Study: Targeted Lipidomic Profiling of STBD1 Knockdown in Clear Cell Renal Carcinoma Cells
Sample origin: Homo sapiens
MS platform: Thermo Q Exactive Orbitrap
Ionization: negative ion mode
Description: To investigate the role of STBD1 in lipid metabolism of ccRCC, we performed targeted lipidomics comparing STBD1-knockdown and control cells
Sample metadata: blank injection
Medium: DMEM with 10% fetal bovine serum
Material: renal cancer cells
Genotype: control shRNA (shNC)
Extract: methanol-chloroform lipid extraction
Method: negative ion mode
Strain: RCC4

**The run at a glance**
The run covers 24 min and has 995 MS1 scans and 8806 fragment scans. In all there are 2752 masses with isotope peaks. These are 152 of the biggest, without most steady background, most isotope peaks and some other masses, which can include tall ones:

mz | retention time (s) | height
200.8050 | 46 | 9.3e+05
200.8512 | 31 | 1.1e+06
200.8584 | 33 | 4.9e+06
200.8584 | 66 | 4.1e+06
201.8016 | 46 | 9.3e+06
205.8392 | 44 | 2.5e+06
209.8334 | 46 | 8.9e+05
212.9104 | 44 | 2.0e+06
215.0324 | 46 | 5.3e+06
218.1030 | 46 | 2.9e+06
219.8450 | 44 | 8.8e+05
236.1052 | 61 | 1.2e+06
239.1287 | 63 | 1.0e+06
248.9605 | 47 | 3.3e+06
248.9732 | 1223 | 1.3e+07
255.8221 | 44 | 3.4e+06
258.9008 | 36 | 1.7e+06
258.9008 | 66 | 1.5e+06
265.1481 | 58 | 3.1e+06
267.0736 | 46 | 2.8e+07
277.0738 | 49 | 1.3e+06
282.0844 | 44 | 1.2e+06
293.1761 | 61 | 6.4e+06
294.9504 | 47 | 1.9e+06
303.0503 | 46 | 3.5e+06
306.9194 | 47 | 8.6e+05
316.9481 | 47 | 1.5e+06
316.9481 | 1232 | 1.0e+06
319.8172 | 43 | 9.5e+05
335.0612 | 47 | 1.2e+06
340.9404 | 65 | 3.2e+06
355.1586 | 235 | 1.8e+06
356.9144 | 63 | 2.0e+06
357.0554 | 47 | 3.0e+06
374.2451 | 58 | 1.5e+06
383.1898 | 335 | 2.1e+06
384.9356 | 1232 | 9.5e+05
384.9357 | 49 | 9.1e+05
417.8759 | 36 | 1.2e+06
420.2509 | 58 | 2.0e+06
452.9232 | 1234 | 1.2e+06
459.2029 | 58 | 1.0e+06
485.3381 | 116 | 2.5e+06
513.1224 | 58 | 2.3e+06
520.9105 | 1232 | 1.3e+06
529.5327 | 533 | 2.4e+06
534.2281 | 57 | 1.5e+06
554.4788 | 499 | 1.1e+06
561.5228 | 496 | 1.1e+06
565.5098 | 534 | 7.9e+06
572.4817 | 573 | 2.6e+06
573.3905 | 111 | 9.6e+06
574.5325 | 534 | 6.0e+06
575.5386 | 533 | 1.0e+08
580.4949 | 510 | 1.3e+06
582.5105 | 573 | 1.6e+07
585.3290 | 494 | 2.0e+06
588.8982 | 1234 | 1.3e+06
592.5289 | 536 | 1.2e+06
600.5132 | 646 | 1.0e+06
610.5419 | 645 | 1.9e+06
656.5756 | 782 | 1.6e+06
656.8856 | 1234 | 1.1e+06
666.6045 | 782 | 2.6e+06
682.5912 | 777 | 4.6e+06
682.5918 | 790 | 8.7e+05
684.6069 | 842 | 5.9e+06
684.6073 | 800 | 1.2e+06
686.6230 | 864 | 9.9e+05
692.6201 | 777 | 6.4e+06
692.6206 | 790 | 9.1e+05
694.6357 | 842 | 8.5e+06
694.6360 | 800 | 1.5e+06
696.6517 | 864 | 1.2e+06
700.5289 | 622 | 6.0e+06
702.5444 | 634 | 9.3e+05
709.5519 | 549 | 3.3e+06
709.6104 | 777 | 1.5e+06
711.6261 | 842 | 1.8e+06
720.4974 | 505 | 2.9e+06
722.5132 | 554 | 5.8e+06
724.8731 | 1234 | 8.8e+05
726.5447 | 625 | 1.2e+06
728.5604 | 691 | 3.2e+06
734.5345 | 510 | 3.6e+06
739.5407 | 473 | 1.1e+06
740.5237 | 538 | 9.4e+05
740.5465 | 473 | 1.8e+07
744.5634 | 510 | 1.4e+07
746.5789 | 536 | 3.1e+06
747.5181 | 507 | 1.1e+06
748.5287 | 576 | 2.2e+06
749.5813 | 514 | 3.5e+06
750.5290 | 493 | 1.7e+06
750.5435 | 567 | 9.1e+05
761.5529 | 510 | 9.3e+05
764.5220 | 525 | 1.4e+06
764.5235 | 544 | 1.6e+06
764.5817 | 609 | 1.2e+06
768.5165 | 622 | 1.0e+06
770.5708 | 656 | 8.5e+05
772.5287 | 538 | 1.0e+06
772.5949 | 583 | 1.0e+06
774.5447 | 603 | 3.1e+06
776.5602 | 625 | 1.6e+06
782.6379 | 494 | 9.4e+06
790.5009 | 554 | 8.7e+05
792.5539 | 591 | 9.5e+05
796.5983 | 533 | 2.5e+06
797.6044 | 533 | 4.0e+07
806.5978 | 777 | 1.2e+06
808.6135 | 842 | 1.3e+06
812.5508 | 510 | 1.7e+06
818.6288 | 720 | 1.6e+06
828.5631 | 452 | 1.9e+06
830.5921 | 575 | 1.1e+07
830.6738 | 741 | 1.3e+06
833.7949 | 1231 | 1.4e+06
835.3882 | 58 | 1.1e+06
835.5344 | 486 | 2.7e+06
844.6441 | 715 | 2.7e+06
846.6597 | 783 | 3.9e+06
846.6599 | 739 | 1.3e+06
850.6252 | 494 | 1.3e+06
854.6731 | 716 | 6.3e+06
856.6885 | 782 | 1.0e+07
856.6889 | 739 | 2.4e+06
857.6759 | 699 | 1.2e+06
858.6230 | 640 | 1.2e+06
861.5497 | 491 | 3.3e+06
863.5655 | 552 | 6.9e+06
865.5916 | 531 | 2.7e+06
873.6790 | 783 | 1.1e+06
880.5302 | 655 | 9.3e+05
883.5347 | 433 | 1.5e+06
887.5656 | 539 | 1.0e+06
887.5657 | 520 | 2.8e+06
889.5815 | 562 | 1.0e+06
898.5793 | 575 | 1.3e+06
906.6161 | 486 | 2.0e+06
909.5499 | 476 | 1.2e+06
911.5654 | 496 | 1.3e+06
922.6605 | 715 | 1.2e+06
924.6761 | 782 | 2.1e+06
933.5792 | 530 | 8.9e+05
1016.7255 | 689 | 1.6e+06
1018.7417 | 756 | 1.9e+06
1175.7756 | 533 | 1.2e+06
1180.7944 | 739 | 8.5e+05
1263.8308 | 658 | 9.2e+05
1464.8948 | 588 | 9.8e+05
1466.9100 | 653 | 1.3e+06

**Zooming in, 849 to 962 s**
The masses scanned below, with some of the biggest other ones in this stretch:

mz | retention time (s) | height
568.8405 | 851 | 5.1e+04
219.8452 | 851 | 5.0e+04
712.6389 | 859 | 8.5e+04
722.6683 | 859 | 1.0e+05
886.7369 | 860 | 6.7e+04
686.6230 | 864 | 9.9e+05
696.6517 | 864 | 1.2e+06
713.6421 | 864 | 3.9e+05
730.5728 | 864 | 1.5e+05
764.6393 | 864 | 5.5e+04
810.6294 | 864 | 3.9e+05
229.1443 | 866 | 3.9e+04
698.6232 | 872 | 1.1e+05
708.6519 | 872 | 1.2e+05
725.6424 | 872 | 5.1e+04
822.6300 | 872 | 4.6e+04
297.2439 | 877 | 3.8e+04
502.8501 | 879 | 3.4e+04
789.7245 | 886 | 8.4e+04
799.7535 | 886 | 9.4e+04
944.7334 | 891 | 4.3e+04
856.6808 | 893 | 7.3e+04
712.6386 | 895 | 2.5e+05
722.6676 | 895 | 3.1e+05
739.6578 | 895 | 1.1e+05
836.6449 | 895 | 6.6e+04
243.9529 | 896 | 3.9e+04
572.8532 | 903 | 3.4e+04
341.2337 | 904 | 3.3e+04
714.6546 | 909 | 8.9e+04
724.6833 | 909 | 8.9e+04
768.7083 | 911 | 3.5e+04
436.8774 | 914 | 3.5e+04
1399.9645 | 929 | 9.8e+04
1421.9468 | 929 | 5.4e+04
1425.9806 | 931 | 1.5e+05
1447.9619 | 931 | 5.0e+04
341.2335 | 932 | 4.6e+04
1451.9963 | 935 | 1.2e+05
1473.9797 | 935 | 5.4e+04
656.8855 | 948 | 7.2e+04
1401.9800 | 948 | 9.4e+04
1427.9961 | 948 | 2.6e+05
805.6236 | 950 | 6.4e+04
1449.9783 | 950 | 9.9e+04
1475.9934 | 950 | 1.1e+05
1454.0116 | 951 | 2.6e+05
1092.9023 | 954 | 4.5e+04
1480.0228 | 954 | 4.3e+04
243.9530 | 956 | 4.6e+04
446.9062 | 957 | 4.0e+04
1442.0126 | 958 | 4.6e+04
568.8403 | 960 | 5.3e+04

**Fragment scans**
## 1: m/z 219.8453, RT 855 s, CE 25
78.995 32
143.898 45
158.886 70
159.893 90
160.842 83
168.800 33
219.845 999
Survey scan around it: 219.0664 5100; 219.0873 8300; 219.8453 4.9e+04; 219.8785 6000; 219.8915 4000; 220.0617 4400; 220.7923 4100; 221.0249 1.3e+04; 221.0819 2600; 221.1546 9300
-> Likely inorganic or metal-containing ion. Estimated probability 0.80.

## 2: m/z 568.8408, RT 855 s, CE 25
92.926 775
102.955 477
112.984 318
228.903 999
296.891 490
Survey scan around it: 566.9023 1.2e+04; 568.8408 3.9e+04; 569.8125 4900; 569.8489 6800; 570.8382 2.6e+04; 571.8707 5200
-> Likely inorganic or metal-containing ion. Estimated probability 0.80.

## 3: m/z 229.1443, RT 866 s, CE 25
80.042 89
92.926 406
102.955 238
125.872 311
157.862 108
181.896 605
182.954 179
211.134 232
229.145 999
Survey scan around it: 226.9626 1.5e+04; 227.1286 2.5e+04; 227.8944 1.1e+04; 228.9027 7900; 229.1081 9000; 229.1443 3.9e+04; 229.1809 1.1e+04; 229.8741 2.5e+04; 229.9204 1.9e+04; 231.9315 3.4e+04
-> Ion formula probably C12H21O4-. Some main peaks are unassigned, so the spectrum may be mixed.

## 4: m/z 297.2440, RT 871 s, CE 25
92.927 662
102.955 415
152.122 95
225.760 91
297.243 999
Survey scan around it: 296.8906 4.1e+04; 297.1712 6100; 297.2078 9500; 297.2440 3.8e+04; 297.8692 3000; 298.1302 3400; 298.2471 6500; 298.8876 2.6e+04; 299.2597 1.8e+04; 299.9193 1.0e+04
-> Ion formula probably C18H33O3-. The spectrum may be mixed.

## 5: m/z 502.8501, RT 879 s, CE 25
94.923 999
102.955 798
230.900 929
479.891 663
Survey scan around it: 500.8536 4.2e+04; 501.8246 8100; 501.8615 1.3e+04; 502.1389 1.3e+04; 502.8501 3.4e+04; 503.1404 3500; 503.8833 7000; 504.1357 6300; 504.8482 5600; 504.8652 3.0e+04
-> Likely inorganic or metal-containing ion. Estimated probability 0.65.

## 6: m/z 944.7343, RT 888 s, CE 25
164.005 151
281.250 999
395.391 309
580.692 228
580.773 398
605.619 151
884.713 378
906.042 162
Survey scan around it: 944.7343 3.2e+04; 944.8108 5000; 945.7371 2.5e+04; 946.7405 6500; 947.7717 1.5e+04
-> phosphatidylcholine; PC 18:1_26:0; C52H102NO8P; [M+HCOO]-.
Peak assignments:
884.713 C51H99NO8P- loss of C2H4O2

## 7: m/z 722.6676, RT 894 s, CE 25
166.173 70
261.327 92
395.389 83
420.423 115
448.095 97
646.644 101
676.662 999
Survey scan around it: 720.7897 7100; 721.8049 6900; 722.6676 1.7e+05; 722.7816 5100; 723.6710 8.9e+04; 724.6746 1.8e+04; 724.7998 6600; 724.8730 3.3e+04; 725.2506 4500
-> Composition C45H88NO5-; not identified further. Estimated probability 0.99. Class: Sphingolipids.
Peak assignments:
676.662 C44H86NO3- loss of CH2O2
395.389 C26H51O2-

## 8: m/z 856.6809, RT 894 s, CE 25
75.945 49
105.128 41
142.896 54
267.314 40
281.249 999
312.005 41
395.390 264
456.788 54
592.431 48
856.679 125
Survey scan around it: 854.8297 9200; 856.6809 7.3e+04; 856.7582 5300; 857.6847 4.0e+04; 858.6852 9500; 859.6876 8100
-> [M-H]- of PE 44:1, C49H96NO8P. Estimated probability 0.97.
Peak assignments:
856.679 C49H95NO8P- (precursor)
395.390 C26H51O2-
281.249 C18H33O2-

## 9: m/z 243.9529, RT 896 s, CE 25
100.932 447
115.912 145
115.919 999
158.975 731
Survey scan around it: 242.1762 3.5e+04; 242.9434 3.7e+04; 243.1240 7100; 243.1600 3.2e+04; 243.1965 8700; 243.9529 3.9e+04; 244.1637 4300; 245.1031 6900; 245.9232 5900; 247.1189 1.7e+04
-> Likely inorganic or metal-containing ion. Estimated probability 0.80.

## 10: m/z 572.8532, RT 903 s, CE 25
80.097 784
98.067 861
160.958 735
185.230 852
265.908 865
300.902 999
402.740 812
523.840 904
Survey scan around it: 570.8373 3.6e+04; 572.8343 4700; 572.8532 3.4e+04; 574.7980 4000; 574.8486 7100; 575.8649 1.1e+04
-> Likely inorganic or metal-containing ion. Estimated probability 0.65.

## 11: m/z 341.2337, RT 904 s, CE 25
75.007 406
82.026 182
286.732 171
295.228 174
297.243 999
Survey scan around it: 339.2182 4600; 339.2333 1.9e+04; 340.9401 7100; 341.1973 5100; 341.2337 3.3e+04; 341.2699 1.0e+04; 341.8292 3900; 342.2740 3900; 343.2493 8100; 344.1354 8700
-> Composition C19H33O5-; not identified further. Estimated probability 0.95.
Peak assignments:
297.243 C18H33O3- loss of CO2
295.228 C18H31O3- loss of CH2O2

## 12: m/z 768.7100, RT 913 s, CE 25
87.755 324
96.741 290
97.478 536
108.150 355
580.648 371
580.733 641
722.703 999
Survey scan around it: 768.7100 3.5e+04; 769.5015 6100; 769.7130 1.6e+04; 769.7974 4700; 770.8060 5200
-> Ion formula probably C47H94NO6-. Some main peaks are unassigned, so the spectrum may be mixed.

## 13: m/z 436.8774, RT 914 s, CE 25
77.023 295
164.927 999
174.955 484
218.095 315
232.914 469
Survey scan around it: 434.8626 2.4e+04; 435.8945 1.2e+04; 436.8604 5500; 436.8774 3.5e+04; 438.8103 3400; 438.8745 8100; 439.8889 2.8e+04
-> Likely inorganic or metal-containing ion. Estimated probability 0.65.

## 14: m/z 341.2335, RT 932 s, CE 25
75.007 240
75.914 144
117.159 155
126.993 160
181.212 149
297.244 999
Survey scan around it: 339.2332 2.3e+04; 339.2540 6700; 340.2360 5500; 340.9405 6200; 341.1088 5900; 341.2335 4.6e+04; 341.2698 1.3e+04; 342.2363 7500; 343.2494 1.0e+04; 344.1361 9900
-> Composition C19H33O5-; not identified further. Estimated probability 0.94.
Peak assignments:
297.244 C18H33O3- loss of CO2

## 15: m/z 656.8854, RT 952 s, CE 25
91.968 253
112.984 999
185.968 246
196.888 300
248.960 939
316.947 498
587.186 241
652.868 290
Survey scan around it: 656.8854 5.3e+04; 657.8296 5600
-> Probably not a sample metabolite as such: salt cluster ion, C10O10F15Na4-. Estimated probability 0.60.

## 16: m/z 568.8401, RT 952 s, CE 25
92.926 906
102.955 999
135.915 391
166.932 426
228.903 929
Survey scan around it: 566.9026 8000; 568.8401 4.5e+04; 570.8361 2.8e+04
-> Likely inorganic or metal-containing ion. Estimated probability 0.80.

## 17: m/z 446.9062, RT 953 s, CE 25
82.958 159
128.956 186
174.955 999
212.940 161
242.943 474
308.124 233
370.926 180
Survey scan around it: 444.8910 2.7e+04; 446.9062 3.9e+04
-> Likely inorganic or metal-containing ion. Estimated probability 0.80.

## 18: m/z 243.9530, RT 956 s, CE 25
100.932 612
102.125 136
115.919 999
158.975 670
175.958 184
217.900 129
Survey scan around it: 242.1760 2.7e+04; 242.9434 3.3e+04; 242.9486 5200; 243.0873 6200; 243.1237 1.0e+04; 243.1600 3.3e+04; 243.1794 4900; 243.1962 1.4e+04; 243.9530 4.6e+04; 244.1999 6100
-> Likely inorganic or metal-containing ion. Estimated probability 0.80.

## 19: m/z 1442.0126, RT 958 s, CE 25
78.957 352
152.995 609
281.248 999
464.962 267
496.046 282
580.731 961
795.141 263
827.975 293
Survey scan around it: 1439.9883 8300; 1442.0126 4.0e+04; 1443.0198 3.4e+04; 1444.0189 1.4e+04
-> A weak lead: CL 71:4, C80H148O17P2, [M-H]-.

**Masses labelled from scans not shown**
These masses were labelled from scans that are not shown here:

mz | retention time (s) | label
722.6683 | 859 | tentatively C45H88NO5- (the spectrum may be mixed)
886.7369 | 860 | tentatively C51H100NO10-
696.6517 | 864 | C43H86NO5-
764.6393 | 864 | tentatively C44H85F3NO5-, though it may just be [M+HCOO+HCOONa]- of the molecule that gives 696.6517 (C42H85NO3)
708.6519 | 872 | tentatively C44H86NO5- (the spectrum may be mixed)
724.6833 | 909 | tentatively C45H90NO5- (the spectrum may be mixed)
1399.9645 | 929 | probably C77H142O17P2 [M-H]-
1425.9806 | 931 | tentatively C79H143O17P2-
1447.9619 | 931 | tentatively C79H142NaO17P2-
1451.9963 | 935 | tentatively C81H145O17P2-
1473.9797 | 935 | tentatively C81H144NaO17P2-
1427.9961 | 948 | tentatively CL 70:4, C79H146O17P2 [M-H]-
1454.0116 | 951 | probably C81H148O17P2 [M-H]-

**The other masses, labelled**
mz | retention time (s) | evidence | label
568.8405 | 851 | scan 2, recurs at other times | probably an inorganic or metal-containing ion (perhaps background, or a peak's tail)
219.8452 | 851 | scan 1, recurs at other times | probably an inorganic or metal-containing ion (perhaps background, or a peak's tail)
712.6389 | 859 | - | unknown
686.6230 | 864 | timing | probably [M+Cl]- of the molecule that gives 696.6517 (C42H85NO3)
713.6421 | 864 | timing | probably [M+NO3]- of the molecule that gives 696.6517 (C42H85NO3)
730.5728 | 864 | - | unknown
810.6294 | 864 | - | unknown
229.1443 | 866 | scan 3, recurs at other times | tentatively C12H21O4- (the spectrum may be mixed) (perhaps background, or a peak's tail)
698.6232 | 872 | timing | probably [M+Cl]- of the molecule that gives 708.6519 (tentatively C43H85NO3)
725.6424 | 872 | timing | probably [M+NO3]- of the molecule that gives 708.6519 (tentatively C43H85NO3)
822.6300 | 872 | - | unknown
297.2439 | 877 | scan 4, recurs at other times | tentatively C18H33O3- (the spectrum may be mixed) (perhaps background, or a peak's tail)
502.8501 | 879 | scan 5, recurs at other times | probably an inorganic or metal-containing ion (perhaps background, or a peak's tail)
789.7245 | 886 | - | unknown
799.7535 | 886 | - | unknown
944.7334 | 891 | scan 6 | PC 18:1_26:0, C52H102NO8P [M+HCOO]-
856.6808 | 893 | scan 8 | PE 44:1, C49H96NO8P [M-H]-
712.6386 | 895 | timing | probably [M+Cl]- of the molecule that gives 722.6676 (C44H87NO3)
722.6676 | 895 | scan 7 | C45H88NO5-, which with 712.6386 and 739.6578 fits [M+HCOO]- of C44H87NO3
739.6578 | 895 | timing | probably [M+NO3]- of the molecule that gives 722.6676 (C44H87NO3)
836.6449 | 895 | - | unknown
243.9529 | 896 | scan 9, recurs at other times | probably an inorganic or metal-containing ion (perhaps background, or a peak's tail)
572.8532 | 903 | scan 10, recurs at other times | probably an inorganic or metal-containing ion (perhaps background, or a peak's tail)
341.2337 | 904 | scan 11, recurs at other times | C19H33O5- (perhaps background, or a peak's tail)
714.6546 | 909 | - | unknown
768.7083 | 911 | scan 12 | tentatively C47H94NO6- (the spectrum may be mixed)
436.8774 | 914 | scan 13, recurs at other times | probably an inorganic or metal-containing ion (perhaps background, or a peak's tail)
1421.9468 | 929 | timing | probably [M+Na-2H]- of the molecule that gives 1399.9645 (C77H142O17P2)
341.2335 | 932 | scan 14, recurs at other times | C19H33O5- (perhaps background, or a peak's tail)
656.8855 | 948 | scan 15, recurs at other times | probably a salt cluster ion (perhaps background, or a peak's tail)
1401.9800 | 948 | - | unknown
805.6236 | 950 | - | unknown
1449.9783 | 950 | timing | probably [M+Na-2H]- of the molecule that gives 1427.9961 (tentatively CL 70:4)
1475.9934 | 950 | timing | probably [M+Na-2H]- of the molecule that gives 1454.0116 (C81H148O17P2)
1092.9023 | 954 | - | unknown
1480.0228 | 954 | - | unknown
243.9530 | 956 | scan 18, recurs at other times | probably an inorganic or metal-containing ion (perhaps background, or a peak's tail)
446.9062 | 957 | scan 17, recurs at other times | probably an inorganic or metal-containing ion (perhaps background, or a peak's tail)
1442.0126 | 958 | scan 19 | tentatively CL 71:4, C80H148O17P2 [M-H]-
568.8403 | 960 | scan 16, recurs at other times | probably an inorganic or metal-containing ion (perhaps background, or a peak's tail)

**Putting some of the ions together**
- At 864 s, 3 masses probably come from one molecule, C42H85NO3: 696.6517 [M+HCOO]-, 686.6230 [M+Cl]- and 713.6421 [M+NO3]-.
- At 872 s, 3 masses probably come from one molecule, C43H85NO3: 708.6519 [M+HCOO]-, 698.6232 [M+Cl]- and 725.6424 [M+NO3]-.
- At 895 s, 3 masses probably come from one molecule, C44H87NO3: 722.6676 [M+HCOO]-, 712.6386 [M+Cl]- and 739.6578 [M+NO3]-.
- At 929 s, 2 masses probably come from one molecule, C77H142O17P2: 1399.9645 [M-H]- and 1421.9468 [M+Na-2H]-.
- At 948 s, 2 masses probably come from one molecule, tentatively CL 70:4 (C79H146O17P2): 1427.9961 [M-H]- and 1449.9783 [M+Na-2H]-.
- At 951 s, 2 masses probably come from one molecule, C81H148O17P2: 1454.0116 [M-H]- and 1475.9934 [M+Na-2H]-.